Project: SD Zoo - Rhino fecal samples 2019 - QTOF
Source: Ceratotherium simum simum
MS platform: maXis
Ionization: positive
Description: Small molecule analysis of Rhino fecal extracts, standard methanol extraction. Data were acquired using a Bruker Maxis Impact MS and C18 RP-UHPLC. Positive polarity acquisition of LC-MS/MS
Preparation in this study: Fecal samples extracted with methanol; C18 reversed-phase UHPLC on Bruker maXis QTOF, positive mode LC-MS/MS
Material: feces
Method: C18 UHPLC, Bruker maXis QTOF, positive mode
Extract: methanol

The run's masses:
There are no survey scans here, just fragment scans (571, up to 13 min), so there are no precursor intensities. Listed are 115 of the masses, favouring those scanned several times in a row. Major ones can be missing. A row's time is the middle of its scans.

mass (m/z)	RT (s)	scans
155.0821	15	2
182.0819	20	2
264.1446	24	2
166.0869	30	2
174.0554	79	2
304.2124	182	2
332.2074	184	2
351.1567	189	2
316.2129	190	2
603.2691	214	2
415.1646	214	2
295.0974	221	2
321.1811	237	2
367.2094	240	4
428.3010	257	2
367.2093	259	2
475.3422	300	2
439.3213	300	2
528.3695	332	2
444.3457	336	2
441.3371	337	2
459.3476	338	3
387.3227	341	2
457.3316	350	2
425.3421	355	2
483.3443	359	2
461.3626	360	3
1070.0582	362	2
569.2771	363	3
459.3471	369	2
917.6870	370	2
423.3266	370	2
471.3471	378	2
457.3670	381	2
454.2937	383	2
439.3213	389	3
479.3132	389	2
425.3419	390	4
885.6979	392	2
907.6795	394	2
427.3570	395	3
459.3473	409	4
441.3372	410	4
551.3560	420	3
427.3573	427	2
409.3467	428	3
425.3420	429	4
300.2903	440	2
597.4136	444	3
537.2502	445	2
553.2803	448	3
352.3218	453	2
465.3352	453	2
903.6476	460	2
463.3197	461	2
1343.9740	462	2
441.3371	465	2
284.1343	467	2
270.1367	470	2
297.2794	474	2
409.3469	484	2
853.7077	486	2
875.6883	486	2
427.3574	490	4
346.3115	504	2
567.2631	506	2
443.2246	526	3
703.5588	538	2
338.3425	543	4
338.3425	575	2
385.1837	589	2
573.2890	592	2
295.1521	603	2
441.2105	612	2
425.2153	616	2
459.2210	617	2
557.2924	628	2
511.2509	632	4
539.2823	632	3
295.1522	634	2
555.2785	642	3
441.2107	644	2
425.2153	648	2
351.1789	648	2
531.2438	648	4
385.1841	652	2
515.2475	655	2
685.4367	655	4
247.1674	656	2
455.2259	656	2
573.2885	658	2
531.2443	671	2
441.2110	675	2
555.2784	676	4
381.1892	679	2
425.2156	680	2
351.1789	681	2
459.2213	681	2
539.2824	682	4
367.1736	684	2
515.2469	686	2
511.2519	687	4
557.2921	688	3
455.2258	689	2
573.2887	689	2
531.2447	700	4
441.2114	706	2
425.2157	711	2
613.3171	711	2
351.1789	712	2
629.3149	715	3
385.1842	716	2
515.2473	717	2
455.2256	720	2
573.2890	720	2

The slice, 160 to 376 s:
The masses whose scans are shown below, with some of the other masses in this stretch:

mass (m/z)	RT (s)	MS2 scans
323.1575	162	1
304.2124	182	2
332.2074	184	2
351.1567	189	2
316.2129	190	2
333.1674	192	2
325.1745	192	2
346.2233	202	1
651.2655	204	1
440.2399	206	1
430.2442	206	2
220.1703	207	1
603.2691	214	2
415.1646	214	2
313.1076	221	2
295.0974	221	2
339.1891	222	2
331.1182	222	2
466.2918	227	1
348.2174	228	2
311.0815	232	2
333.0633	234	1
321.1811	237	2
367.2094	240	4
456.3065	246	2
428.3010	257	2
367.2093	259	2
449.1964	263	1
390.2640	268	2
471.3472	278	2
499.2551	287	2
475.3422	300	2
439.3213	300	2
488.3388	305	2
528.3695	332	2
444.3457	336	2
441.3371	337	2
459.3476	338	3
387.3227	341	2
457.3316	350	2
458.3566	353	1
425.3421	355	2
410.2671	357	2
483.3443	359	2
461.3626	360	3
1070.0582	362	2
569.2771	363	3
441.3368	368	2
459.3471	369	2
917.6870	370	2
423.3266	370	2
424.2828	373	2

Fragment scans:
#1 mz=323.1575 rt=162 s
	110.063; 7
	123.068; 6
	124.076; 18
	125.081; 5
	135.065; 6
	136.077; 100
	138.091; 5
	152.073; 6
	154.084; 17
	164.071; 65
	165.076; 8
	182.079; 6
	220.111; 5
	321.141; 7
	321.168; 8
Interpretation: Ion formula probably C16H23N2O5+. This scan alone may not settle the call. Estimated probability 0.64.

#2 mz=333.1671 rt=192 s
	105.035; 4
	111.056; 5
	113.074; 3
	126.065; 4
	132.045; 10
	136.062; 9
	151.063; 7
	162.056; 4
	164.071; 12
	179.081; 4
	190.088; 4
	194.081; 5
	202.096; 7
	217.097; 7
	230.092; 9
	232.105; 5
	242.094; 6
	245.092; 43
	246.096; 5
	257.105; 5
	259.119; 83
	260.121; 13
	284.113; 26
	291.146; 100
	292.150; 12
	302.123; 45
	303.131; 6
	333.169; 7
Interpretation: Ion formula probably C15H21N6O3+. Estimated probability 0.71.

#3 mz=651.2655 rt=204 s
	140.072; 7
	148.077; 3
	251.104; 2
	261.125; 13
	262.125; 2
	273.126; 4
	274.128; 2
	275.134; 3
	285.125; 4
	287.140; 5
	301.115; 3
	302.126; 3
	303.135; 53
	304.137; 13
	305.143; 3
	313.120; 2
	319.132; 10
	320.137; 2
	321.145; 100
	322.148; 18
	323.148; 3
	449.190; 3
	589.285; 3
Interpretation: Assigned product ions: 303.135 C16H19N2O4+, 287.140 C16H19N2O3+, 261.125 C14H17N2O3+, 140.072 C7H10NO2+. Ion formula probably C33H39N4O10+. Estimated probability 0.64.

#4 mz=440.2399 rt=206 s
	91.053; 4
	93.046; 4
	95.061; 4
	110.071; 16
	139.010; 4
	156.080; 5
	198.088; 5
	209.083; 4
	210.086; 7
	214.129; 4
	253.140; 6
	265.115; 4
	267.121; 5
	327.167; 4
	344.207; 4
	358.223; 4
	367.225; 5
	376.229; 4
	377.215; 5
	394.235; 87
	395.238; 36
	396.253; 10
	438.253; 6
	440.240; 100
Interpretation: Likely formula C21H33N3O7 ([M+H]+, ion C21H34N3O7+). Estimated probability 0.83.

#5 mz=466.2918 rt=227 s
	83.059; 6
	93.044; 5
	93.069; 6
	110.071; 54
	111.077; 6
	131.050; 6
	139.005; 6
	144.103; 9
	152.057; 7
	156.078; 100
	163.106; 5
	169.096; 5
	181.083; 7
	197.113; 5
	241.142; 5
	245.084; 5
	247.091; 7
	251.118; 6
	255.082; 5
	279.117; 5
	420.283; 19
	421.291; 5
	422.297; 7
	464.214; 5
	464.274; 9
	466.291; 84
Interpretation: Assigned ions: 247.091 C9H15N2O6+, 181.083 C5H13N2O5+, 156.078 C6H10N3O2+, 152.057 C4H10NO5+, 144.103 C7H14NO2+, 110.071 C5H8N3+. Ion formula probably C24H40N3O6+. Estimated probability 0.62.

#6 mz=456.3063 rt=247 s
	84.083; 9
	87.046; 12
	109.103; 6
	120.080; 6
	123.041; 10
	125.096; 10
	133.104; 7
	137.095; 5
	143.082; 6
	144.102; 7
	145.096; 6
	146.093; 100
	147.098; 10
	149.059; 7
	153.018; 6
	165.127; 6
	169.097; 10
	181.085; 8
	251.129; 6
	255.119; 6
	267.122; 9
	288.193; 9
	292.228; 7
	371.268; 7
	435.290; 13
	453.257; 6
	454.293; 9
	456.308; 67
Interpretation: Low-mass fragments fit 109.103 C8H13+.

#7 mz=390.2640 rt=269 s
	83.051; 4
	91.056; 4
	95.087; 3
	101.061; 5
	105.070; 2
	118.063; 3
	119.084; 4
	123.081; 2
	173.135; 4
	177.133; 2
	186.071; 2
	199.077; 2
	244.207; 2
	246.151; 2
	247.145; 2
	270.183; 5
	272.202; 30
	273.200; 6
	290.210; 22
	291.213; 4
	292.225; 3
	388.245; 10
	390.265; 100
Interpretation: Fragments: 290.210 C18H28NO2+, 272.202 C18H26NO+, 173.135 C13H17+, 101.061 C5H9O2+, 91.056 C7H7+, 83.051 C5H7O+. Likely formula C23H35NO4 ([M+H]+, ion C23H36NO4+). Estimated probability 0.76.

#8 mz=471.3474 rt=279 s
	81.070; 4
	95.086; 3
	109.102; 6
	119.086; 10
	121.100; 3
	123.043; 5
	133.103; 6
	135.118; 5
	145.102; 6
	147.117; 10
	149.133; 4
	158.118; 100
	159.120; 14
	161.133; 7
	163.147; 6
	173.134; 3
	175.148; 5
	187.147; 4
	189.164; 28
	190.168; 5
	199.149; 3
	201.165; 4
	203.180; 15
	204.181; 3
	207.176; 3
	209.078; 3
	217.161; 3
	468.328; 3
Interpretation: Peaks explained: 203.180 C15H23+, 189.164 C14H21+, 147.117 C11H15+. Ion formula C30H47O4+; adduct and structure open. Some main peaks are unassigned, so the spectrum may be mixed.

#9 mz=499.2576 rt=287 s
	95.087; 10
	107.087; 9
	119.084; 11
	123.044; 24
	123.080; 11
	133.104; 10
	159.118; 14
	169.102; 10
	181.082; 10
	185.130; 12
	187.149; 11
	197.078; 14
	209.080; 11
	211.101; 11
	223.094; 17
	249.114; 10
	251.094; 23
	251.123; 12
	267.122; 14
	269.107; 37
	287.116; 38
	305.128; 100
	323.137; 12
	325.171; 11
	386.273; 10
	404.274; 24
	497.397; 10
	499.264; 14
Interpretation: Low-mass fragments fit 159.118 C12H15+, 107.087 C8H11+, 95.087 C7H11+.

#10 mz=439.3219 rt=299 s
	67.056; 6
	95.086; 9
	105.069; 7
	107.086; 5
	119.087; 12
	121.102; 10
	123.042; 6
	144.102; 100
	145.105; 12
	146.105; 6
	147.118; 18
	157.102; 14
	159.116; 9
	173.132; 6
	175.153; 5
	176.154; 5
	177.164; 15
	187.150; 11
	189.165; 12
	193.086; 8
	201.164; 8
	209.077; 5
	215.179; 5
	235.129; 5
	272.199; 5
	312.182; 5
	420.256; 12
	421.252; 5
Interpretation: Fragment formulas: 177.164 C13H21+, 157.102 C12H13+, 147.118 C11H15+. Ion formula probably C29H43O3+. Some main peaks are unassigned, so the spectrum may be mixed.

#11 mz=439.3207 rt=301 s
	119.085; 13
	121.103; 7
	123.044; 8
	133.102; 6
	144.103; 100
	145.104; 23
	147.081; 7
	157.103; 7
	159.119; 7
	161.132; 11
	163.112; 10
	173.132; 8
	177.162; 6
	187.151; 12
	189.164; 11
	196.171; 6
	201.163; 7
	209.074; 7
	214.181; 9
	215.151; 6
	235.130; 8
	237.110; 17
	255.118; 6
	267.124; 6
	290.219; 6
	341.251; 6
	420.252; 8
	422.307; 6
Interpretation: Ion formula C29H43O3+; adduct and structure open. Another ion of the same compound would help confirm this. Some main peaks are unassigned, so the spectrum may be mixed.

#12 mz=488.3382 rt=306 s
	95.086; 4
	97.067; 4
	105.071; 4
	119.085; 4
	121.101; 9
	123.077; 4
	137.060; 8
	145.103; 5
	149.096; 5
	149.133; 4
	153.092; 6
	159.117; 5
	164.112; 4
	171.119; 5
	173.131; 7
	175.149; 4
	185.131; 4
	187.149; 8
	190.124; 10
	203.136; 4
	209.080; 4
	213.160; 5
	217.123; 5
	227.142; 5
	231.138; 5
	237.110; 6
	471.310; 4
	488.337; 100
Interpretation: Fragment formulas: 190.124 C12H16NO+, 187.149 C14H19+, 153.092 C9H13O2+, 121.101 C9H13+. Ion formula probably C29H46NO5+. Estimated probability 0.57.

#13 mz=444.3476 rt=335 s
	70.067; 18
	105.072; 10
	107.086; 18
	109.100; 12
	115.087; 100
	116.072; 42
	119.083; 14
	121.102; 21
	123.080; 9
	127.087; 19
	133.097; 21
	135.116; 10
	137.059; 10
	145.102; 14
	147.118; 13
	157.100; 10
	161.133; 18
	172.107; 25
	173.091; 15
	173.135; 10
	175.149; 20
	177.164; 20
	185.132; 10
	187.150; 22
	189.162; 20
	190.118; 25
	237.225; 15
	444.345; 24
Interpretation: Likely formula C23H45N3O5 ([M+H]+, ion C23H46N3O5+). Estimated probability 0.90. Likely class: Carboxylic acids and derivatives. This scan alone may not settle the call.
Chance of each structure for C23H45N3O5 [M+H]+: 17% CCCCCCCCCCCCCC(O)CC(=O)NCC(=O)NC(CCCN)C(=O)O (in silico) | 83% not listed

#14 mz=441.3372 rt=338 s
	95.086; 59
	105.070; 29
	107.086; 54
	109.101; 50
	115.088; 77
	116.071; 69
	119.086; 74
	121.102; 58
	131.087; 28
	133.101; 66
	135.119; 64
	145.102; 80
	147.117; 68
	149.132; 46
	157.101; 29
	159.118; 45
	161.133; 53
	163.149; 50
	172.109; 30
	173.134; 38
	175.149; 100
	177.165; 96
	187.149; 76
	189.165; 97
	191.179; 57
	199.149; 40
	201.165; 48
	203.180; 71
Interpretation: Low-mass fragments fit 145.102 C11H13+, 135.119 C10H15+, 119.086 C9H11+, 116.071 C5H10NO2+, 115.088 C5H11N2O+.

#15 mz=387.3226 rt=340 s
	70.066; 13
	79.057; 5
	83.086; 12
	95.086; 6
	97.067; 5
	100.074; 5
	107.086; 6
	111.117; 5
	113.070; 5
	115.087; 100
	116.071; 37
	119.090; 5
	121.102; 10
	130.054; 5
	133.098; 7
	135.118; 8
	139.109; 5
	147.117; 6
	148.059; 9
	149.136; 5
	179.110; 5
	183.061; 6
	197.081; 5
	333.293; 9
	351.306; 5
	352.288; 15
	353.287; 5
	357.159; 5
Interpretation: Assigned ions: 352.288 C21H38NO3+, 121.102 C9H13+, 116.071 C5H10NO2+, 115.087 C5H11N2O+, 83.086 C6H11+, 70.066 C4H8N+. Likely formula C21H42N2O4 ([M+H]+, ion C21H43N2O4+). Estimated probability 0.83. Likely class: Carboxylic acids and derivatives.

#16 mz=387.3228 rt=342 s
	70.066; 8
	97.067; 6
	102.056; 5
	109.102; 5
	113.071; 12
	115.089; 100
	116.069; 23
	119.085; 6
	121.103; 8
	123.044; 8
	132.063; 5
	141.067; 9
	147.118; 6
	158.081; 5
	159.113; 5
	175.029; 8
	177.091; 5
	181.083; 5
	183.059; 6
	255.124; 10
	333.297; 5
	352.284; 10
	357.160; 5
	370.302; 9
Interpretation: Peaks explained: 352.284 C21H38NO3+, 141.067 C6H9N2O2+, 116.069 C5H10NO2+, 113.071 C5H9N2O+. Ion formula C21H43N2O4+; adduct and structure open. Some main peaks are unassigned, so the spectrum may be mixed.

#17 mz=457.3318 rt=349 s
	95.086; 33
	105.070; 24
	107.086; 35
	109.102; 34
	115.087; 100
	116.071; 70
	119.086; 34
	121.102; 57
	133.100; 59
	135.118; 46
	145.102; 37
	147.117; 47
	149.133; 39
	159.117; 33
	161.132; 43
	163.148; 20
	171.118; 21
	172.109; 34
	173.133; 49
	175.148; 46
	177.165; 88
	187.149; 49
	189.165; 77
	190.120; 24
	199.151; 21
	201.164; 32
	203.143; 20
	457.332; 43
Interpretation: Fragments: 189.165 C14H21+, 187.149 C14H19+, 177.165 C13H21+, 173.133 C13H17+, 147.117 C11H15+, 121.102 C9H13+. Likely formula C29H44O4 ([M+H]+, ion C29H45O4+). Estimated probability 0.77.

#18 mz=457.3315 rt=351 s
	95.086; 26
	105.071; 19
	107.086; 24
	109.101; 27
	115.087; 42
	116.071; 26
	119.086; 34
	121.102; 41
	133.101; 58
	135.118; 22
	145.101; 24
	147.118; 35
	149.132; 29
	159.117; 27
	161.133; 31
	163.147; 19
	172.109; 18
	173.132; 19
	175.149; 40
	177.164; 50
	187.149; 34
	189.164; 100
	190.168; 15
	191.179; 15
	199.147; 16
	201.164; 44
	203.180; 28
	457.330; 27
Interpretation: Likely formula C29H44O4 ([M+H]+, ion C29H45O4+). Estimated probability 0.76.

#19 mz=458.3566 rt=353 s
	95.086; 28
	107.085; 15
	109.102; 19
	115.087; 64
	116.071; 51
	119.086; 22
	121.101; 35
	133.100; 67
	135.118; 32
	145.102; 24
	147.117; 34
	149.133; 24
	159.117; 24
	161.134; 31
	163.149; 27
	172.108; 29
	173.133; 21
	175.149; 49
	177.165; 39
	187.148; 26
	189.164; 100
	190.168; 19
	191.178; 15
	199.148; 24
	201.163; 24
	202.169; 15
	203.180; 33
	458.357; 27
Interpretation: Low-mass fragments fit 161.134 C12H17+, 135.118 C10H15+, 116.071 C5H10NO2+, 115.087 C5H11N2O+, 95.086 C7H11+.

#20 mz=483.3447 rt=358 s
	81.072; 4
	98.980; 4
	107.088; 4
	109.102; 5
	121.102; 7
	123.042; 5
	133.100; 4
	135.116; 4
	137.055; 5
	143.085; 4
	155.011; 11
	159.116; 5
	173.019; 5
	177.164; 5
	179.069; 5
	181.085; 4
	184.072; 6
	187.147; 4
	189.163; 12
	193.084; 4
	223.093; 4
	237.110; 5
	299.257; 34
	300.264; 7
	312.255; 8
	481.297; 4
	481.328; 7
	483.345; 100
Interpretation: Likely formula C29H48O4 ([M+Na]+, ion C29H48NaO4+). Another ion of the same compound would help confirm this. Estimated probability 0.73.

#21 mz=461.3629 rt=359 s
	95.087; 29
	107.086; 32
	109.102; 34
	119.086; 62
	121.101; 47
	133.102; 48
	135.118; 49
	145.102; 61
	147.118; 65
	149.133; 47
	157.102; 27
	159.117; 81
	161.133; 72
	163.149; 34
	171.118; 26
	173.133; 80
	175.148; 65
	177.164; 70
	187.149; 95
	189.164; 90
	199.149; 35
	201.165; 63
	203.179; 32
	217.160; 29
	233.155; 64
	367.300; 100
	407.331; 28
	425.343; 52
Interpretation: Appears at about the same time as scan 20, and together they fit one molecule, C29H48O4, as [M+Na]+ there and [M+H]+ here. The ion is then C29H49O4+.

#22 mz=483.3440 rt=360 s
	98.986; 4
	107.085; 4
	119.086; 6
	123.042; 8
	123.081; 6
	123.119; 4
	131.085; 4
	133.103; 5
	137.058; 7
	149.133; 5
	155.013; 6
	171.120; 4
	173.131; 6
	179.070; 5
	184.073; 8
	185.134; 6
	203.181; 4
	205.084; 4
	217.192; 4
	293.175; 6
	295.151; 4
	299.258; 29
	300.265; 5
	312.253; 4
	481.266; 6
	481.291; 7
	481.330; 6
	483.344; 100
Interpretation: Likely formula C29H48O4 ([M+Na]+, ion C29H48NaO4+). Another ion of the same compound would help confirm this. Estimated probability 0.71.

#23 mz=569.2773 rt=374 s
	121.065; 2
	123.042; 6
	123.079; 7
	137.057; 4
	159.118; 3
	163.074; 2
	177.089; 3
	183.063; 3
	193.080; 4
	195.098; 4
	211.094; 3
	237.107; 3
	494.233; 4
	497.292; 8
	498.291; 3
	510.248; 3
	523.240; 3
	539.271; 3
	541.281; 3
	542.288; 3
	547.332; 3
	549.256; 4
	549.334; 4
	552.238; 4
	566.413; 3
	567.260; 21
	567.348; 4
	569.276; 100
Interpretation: Mass differences fit CO to 541.281, CH2O to 539.271.

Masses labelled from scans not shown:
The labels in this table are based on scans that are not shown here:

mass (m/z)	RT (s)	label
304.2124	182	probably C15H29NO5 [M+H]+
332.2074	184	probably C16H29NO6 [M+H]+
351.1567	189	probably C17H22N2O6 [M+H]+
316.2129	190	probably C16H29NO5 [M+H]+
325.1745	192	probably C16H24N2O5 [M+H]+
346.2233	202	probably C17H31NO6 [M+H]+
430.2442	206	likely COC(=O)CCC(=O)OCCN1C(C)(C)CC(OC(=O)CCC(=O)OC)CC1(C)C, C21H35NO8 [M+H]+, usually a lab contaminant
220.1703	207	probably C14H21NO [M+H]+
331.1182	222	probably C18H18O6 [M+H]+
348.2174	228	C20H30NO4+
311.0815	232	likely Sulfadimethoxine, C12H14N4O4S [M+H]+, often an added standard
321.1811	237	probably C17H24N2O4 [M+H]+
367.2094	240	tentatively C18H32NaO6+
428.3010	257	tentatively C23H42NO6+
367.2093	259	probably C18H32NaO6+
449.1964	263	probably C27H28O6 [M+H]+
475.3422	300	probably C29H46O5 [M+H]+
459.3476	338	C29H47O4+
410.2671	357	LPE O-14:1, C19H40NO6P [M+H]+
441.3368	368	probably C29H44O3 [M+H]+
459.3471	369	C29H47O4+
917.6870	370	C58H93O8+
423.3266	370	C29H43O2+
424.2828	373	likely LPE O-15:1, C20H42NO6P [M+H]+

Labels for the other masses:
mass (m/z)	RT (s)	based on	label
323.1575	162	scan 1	tentatively C16H23N2O5+
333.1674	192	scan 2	tentatively C15H21N6O3+
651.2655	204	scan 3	tentatively C33H39N4O10+
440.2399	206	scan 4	probably C21H33N3O7 [M+H]+
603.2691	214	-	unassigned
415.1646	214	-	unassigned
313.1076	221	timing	probably [M+H-H2O]+ of the molecule that gives 331.1182 (C18H18O6)
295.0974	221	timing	probably [M+H-2H2O]+ of the molecule that gives 331.1182 (C18H18O6)
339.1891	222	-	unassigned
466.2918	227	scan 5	tentatively C24H40N3O6+
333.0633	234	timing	probably [M+Na]+ of the molecule that gives 311.0815 (likely Sulfadimethoxine), often an added standard
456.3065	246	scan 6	unassigned
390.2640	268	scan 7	probably C23H35NO4 [M+H]+
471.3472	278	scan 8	probably C30H47O4+ (the spectrum may be mixed)
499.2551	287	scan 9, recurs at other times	unassigned (perhaps background, or a peak's tail)
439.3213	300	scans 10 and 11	tentatively C29H43O3+ (the spectrum may be mixed)
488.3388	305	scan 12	tentatively C29H46NO5+
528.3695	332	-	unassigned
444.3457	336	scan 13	probably C23H45N3O5 [M+H]+
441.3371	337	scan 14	unassigned
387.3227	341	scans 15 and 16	probably C21H42N2O4 [M+H]+
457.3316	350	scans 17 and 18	probably C29H44O4 [M+H]+
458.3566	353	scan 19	unassigned
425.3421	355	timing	probably [M+H-2H2O]+ of the molecule that gives 461.3626 (C29H48O4)
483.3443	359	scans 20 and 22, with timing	probably [M+Na]+ of the molecule that gives 461.3626 (C29H48O4)
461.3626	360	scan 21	probably C29H48O4 [M+H]+
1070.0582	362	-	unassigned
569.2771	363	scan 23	unassigned

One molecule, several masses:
- At 222 s, 3 masses probably come from one molecule, C18H18O6: 331.1182 [M+H]+, 313.1076 [M+H-H2O]+ and 295.0974 [M+H-2H2O]+.
- At 232 s, 2 masses probably come from one molecule, likely Sulfadimethoxine (C12H14N4O4S), often an added standard: 311.0815 [M+H]+ and 333.0633 [M+Na]+.
- At 360 s, 3 masses probably come from one molecule, C29H48O4: 461.3626 [M+H]+, 483.3443 [M+Na]+ and 425.3421 [M+H-2H2O]+.